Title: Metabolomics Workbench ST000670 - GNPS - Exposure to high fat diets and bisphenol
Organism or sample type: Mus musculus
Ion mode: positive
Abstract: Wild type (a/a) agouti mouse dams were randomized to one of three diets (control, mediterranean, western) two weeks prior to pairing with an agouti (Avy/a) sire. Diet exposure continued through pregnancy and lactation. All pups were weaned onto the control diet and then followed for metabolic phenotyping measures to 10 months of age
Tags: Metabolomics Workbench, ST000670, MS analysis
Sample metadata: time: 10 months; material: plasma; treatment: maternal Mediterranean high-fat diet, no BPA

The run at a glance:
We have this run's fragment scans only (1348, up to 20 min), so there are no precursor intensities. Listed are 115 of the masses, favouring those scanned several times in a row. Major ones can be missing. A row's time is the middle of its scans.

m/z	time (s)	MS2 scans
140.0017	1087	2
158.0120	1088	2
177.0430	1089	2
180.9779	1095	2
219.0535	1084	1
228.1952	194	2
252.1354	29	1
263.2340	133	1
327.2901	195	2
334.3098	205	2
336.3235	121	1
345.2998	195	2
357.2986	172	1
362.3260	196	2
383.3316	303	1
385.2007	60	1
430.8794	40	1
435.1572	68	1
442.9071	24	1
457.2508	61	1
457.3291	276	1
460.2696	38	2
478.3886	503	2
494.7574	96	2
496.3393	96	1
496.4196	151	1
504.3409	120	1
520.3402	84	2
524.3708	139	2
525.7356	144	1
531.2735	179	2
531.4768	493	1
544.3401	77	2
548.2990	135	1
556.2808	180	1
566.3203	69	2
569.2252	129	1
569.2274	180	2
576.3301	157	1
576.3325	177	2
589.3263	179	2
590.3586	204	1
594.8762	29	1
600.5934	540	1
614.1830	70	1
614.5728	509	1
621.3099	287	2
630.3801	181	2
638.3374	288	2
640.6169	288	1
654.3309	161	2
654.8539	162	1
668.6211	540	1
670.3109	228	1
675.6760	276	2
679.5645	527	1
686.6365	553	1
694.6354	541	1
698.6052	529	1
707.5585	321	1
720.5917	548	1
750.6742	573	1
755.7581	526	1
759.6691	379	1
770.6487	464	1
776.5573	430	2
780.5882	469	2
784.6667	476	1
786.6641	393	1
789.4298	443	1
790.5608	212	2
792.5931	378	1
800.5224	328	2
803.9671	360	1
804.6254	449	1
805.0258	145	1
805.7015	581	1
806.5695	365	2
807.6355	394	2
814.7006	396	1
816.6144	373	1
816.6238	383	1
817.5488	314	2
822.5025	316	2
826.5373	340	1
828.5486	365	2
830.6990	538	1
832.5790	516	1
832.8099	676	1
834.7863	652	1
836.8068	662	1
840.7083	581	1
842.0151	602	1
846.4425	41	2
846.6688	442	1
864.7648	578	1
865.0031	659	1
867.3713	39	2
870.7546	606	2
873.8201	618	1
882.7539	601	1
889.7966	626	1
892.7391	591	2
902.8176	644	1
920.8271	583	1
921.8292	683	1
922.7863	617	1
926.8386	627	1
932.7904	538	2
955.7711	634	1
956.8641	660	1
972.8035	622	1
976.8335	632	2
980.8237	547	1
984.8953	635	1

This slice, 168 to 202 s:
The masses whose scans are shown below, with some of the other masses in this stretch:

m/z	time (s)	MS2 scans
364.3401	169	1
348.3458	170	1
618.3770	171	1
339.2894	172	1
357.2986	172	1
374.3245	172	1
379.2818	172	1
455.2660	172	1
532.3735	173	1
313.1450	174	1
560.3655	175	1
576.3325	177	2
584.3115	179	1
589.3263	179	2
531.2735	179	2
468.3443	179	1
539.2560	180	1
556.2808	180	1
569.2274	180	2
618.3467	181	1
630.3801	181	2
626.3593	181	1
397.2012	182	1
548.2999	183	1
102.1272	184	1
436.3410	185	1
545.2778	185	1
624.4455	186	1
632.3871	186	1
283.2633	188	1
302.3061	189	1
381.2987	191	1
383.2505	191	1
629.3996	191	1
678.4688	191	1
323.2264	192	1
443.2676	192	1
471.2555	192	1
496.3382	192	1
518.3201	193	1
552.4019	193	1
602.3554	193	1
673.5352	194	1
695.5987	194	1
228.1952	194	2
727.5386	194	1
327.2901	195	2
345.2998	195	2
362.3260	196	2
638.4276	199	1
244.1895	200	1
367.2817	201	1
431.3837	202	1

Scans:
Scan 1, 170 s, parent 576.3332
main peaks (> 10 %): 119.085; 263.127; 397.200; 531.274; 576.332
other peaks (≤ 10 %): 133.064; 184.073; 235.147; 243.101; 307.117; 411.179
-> Losses from the precursor: C2H7N to 531.274. By mass alone: 119.085 C9H11+. Ranked ion formulas (unconfirmed): C35H46NO6+ 0.21. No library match.

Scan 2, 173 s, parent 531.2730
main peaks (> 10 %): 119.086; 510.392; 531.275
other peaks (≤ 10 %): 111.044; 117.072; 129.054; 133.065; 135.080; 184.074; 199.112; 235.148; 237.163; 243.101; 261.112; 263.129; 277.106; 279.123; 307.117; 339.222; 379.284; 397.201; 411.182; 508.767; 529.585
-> Ion formula probably C33H39O6+. Another ion of the same compound would help confirm this.
Fragment ions:
  531.275 = precursor
  411.182 = C24H27O6+
  397.201 = C24H29O5+
  307.117 = C16H19O6+
  263.129 = C15H19O4+
  235.148 = C18H19+
  133.065 = C9H9O+
  119.086 = C9H11+

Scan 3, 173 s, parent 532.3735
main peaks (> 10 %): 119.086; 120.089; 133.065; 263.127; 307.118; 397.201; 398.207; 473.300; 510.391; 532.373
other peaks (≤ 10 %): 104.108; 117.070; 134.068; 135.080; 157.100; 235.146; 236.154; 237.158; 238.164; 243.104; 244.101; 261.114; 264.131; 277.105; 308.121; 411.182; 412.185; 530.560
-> Losses from the precursor: C3H9N to 473.300. By mass alone: 119.086 C9H11+. No formula scored well. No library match.

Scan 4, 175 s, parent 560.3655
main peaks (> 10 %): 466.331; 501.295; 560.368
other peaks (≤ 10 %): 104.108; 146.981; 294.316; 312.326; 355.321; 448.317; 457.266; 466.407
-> C27H56NNaO7P+; most likely C27H56NO7P as [M+Na]+. No structure assigned. Likely class: Glycerophospholipids.
Fragment ions:
  560.368 = precursor
  501.295 = C24H47NaO7P+ loss of C3H9N
  466.331 = C23H49NO6P+ loss of C4H7NaO
  355.321 = C22H43O3+
  312.326 = C20H42NO+
  294.316 = C20H40N+
  146.981 = C2H5NaO4P+
  104.108 = C5H14NO+

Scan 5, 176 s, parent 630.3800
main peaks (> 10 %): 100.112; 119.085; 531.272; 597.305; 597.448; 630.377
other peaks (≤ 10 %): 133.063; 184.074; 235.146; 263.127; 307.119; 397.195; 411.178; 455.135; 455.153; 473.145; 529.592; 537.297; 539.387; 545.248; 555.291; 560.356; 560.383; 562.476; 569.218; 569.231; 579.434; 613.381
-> By mass alone: 119.085 C9H11+, 100.112 C6H14N+. No formula scored well. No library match.

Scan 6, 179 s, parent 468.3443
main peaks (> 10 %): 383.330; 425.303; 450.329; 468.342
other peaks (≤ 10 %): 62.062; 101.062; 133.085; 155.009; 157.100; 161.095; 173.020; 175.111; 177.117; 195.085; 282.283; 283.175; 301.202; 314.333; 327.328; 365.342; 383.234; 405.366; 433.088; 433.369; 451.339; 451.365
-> Ion formula C23H51NO6P+; adduct and structure open. A better scan would help confirm this.

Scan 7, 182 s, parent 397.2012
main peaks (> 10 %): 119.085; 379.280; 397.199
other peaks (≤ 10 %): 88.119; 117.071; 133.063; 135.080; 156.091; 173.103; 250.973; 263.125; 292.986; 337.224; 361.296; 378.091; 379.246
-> Ion formula C24H29O5+; adduct and structure open. A better scan would help confirm this. Much of the strong signal is not assigned to this ion.

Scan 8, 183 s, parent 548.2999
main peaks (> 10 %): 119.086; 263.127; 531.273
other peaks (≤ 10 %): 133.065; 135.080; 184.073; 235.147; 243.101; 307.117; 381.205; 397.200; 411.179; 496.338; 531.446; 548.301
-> C33H42NO6+; most likely C33H38O6 as [M+NH4]+. No structure assigned.
Fragment ions:
  548.301 = precursor
  531.273 = C33H39O6+ loss of NH3
  411.179 = C24H27O6+
  397.200 = C24H29O5+
  263.127 = C15H19O4+
  133.065 = C9H9O+
  119.086 = C9H11+

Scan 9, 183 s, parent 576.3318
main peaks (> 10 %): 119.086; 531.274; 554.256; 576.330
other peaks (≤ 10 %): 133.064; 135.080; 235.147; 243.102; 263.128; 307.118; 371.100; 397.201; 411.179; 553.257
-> Losses from the precursor: C2H7N to 531.274. By mass alone: 119.086 C9H11+. Ranked ion formulas (unconfirmed): C35H46NO6+ 0.18; C28H51NO9P+ 0.08. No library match.

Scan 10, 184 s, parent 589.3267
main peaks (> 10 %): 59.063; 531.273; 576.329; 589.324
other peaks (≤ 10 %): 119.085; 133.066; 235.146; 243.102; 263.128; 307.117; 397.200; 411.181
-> Ion formula probably C35H45N2O6+. Another ion of the same compound would help confirm this.
Fragment ions:
  589.324 = precursor
  531.273 = C33H39O6+ loss of C2H6N2
  411.181 = C24H27O6+
  397.200 = C24H29O5+
  263.128 = C15H19O4+

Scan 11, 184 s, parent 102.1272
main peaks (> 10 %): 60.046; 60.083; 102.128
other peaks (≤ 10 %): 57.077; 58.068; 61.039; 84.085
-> Ion formula probably C6H16N+.

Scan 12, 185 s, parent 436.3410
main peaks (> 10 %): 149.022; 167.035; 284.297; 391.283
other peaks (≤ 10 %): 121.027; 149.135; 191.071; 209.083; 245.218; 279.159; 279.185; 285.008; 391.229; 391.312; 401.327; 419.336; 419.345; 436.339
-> Ion formula C26H46NO4+; adduct and structure open. A better scan would help confirm this.

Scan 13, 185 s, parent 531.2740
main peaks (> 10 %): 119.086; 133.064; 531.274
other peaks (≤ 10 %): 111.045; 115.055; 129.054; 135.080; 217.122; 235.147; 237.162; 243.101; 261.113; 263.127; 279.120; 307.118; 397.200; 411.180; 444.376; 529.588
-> Comes out with scan 8, and the two masses fit one molecule, C33H38O6, as [M+NH4]+ there and [M+H]+ here. So this ion is probably C33H39O6+.
Fragment ions:
  531.274 = precursor
  411.180 = C24H27O6+
  397.200 = C24H29O5+
  307.118 = C16H19O6+
  263.127 = C15H19O4+
  133.064 = C9H9O+
  119.086 = C9H11+

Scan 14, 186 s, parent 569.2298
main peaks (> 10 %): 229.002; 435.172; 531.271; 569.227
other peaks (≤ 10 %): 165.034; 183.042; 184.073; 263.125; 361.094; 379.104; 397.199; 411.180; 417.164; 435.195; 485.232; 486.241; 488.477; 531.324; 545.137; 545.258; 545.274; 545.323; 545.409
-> Elutes with scan 8, and the two masses fit one molecule, C33H38O6, as [M+NH4]+ there and [M+K]+ here. The ion is then C33H38KO6+.

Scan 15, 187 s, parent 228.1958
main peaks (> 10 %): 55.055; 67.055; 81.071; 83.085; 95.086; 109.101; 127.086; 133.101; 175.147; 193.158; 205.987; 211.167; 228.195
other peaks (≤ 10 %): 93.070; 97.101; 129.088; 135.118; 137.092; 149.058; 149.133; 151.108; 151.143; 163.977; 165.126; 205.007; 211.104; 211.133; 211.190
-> Ion formula C13H26NO2+; adduct and structure open.
Fragment ions:
  228.195 = precursor
  193.158 = C13H21O+ loss of H2O + NH3
  149.133 = C11H17+
  133.101 = C10H13+
  109.101 = C8H13+
  97.101 = C7H13+
  95.086 = C7H11+
  93.070 = C7H9+
  83.085 = C6H11+
  81.071 = C6H9+
  67.055 = C5H7+
  55.055 = C4H7+

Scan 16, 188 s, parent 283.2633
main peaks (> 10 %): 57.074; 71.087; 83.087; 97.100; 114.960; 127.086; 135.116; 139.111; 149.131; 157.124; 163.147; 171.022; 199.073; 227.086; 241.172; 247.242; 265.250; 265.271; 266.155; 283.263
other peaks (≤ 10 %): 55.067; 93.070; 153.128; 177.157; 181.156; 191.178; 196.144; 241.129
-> Ion formula C18H35O2+; adduct and structure open. A better scan would help confirm this.

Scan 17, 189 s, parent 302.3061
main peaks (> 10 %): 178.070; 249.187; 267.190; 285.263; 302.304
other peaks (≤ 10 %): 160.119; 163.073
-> Ion formula probably C18H40NO2+.

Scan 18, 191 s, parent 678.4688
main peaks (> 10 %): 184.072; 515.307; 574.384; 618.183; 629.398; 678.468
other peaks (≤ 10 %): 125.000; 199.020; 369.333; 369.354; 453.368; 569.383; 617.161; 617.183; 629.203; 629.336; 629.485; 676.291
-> Ion formula probably C35H69NO9P+. A better scan would help confirm this.

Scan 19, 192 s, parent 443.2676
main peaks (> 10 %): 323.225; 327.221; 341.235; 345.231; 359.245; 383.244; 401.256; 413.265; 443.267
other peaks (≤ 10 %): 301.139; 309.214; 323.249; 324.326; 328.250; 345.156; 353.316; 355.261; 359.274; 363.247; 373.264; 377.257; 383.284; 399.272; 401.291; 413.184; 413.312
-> Losses from the precursor: C2H2O to 401.256, C2H4O2 to 383.244. No formula scored well. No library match.

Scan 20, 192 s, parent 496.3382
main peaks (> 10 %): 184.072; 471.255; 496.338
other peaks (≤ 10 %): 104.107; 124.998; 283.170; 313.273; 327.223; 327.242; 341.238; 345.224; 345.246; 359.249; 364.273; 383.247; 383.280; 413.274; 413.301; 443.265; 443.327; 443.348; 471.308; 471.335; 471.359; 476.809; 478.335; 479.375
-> Fragments are those of a lysophosphatidylcholine. Mass fits LPC 16:0, C24H50NO7P, as [M+H]+. The spectrum gives chain length, not branching or attachment site.
Fragment ions:
  496.338 = precursor
  104.107 = C5H14NO+

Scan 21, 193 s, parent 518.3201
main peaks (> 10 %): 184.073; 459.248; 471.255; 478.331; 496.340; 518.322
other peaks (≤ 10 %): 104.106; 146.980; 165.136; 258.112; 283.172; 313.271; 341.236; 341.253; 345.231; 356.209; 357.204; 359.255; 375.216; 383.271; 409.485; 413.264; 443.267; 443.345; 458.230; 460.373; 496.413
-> Comes out with scan 20, and together they fit one molecule, C24H50NO7P, as [M+H]+ there and [M+Na]+ here. So this ion is probably C24H50NNaO7P+.

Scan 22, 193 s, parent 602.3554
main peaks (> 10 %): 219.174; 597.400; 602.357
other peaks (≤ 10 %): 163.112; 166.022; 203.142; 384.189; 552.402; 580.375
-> Likely Cn1c(=O)n(Cc2cc(C(C)(C)C)c(O)c(C(C)(C)C)c2)c(=O)n(Cc2cc(C(C)(C)C)c(O)c(C(C)(C)C)c2)c1=O (C34H49N3O5, [M+Na]+).
Fragment ions:
  602.357 = precursor
  219.174 = C15H23O+ (piece *Cc1cc(C(C)(C)C)c(O)c(C(C)(C)C)c1)
  203.142 = C14H19O+
  166.022 = C4H5N3NaO3+
Ranked candidates for C34H49N3O5 [M+Na]+:
  Cn1c(=O)n(Cc2cc(C(C)(C)C)c(O)c(C(C)(C)C)c2)c(=O)n(Cc2cc(C(C)(C)C)c(O)c(C(C)(C)C)c2)c1=O: 0.77
  not listed: 0.23

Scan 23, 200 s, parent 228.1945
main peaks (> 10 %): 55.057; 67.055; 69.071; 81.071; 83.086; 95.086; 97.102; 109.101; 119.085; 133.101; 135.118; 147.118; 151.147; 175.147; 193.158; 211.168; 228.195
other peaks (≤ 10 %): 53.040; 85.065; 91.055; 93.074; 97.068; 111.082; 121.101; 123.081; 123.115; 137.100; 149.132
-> Ion formula C13H26NO2+; adduct and structure open. Likely class: Fatty Acyls.
Fragment ions:
  228.195 = precursor
  211.168 = C13H23O2+ loss of NH3
  193.158 = C13H21O+ loss of H2O + NH3
  151.147 = C11H19+ loss of C2H7NO2
  149.132 = C11H17+
  147.118 = C11H15+
  135.118 = C10H15+
  133.101 = C10H13+
  123.081 = C8H11O+
  121.101 = C9H13+
  119.085 = C9H11+
  109.101 = C8H13+
  97.102 = C7H13+
  95.086 = C7H11+
  91.055 = C7H7+
  85.065 = C5H9O+
  83.086 = C6H11+
  69.071 = C5H9+
  67.055 = C5H7+

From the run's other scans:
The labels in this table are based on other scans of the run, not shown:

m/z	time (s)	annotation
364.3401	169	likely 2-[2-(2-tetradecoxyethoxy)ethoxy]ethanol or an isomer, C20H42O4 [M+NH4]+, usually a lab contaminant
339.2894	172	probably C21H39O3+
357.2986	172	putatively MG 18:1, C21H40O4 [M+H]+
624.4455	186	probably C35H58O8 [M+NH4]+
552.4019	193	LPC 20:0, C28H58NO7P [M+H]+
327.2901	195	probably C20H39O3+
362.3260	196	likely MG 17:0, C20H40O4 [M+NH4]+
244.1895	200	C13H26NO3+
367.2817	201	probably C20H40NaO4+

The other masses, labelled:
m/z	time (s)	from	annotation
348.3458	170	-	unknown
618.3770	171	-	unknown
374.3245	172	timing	probably [M+NH4]+ of the molecule that gives 357.2986 (putatively MG 18:1)
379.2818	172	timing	probably [M+Na]+ of the molecule that gives 357.2986 (putatively MG 18:1)
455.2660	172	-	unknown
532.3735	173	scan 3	unknown
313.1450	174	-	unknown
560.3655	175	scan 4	probably C27H56NO7P [M+Na]+
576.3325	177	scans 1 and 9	unknown
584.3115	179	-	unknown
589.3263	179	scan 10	tentatively C35H45N2O6+
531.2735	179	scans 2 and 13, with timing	probably [M+H]+ of the molecule that gives 548.2999 (C33H38O6)
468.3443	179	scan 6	probably C23H51NO6P+
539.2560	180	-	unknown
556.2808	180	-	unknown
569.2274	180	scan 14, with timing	probably [M+K]+ of the molecule that gives 548.2999 (C33H38O6)
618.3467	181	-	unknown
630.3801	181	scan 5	unknown
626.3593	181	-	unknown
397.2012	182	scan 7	probably C24H29O5+ (the spectrum may be mixed)
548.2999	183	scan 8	probably C33H38O6 [M+NH4]+
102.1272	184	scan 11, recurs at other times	tentatively C6H16N+ (perhaps background, or a peak's tail)
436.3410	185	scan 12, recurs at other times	probably C26H46NO4+ (perhaps background, or a peak's tail)
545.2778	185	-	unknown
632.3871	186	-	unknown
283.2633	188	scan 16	probably C18H35O2+
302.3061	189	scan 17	tentatively C18H40NO2+
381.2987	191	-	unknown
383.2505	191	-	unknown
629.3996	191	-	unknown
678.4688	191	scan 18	tentatively C35H69NO9P+
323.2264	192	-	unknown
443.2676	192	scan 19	unknown
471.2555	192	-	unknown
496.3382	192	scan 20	LPC 16:0, C24H50NO7P [M+H]+
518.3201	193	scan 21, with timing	probably [M+Na]+ of the molecule that gives 496.3382 (LPC 16:0)
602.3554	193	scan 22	likely Cn1c(=O)n(Cc2cc(C(C)(C)C)c(O)c(C(C)(C)C)c2)c(=O)n(Cc2cc(C(C)(C)C)c(O)c(C(C)(C)C)c2)c1=O, C34H49N3O5 [M+Na]+, usually a lab contaminant
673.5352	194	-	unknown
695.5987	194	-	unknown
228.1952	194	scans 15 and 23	C13H26NO2+
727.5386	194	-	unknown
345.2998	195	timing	probably [M+H]+ of the molecule that gives 362.3260 (likely MG 17:0)
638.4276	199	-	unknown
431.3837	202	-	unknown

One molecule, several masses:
- At 172 s, 3 masses probably come from one molecule, putatively MG 18:1 (C21H40O4): 357.2986 [M+H]+, 379.2818 [M+Na]+ and 374.3245 [M+NH4]+.
- At 183 s, 3 masses probably come from one molecule, C33H38O6: 548.2999 [M+NH4]+, 531.2735 [M+H]+ and 569.2274 [M+K]+.
- At 192 s, 2 masses probably come from one molecule, LPC 16:0 (C24H50NO7P): 496.3382 [M+H]+ and 518.3201 [M+Na]+.
- At 196 s, 2 masses probably come from one molecule, likely MG 17:0 (C20H40O4): 362.3260 [M+NH4]+ and 345.2998 [M+H]+.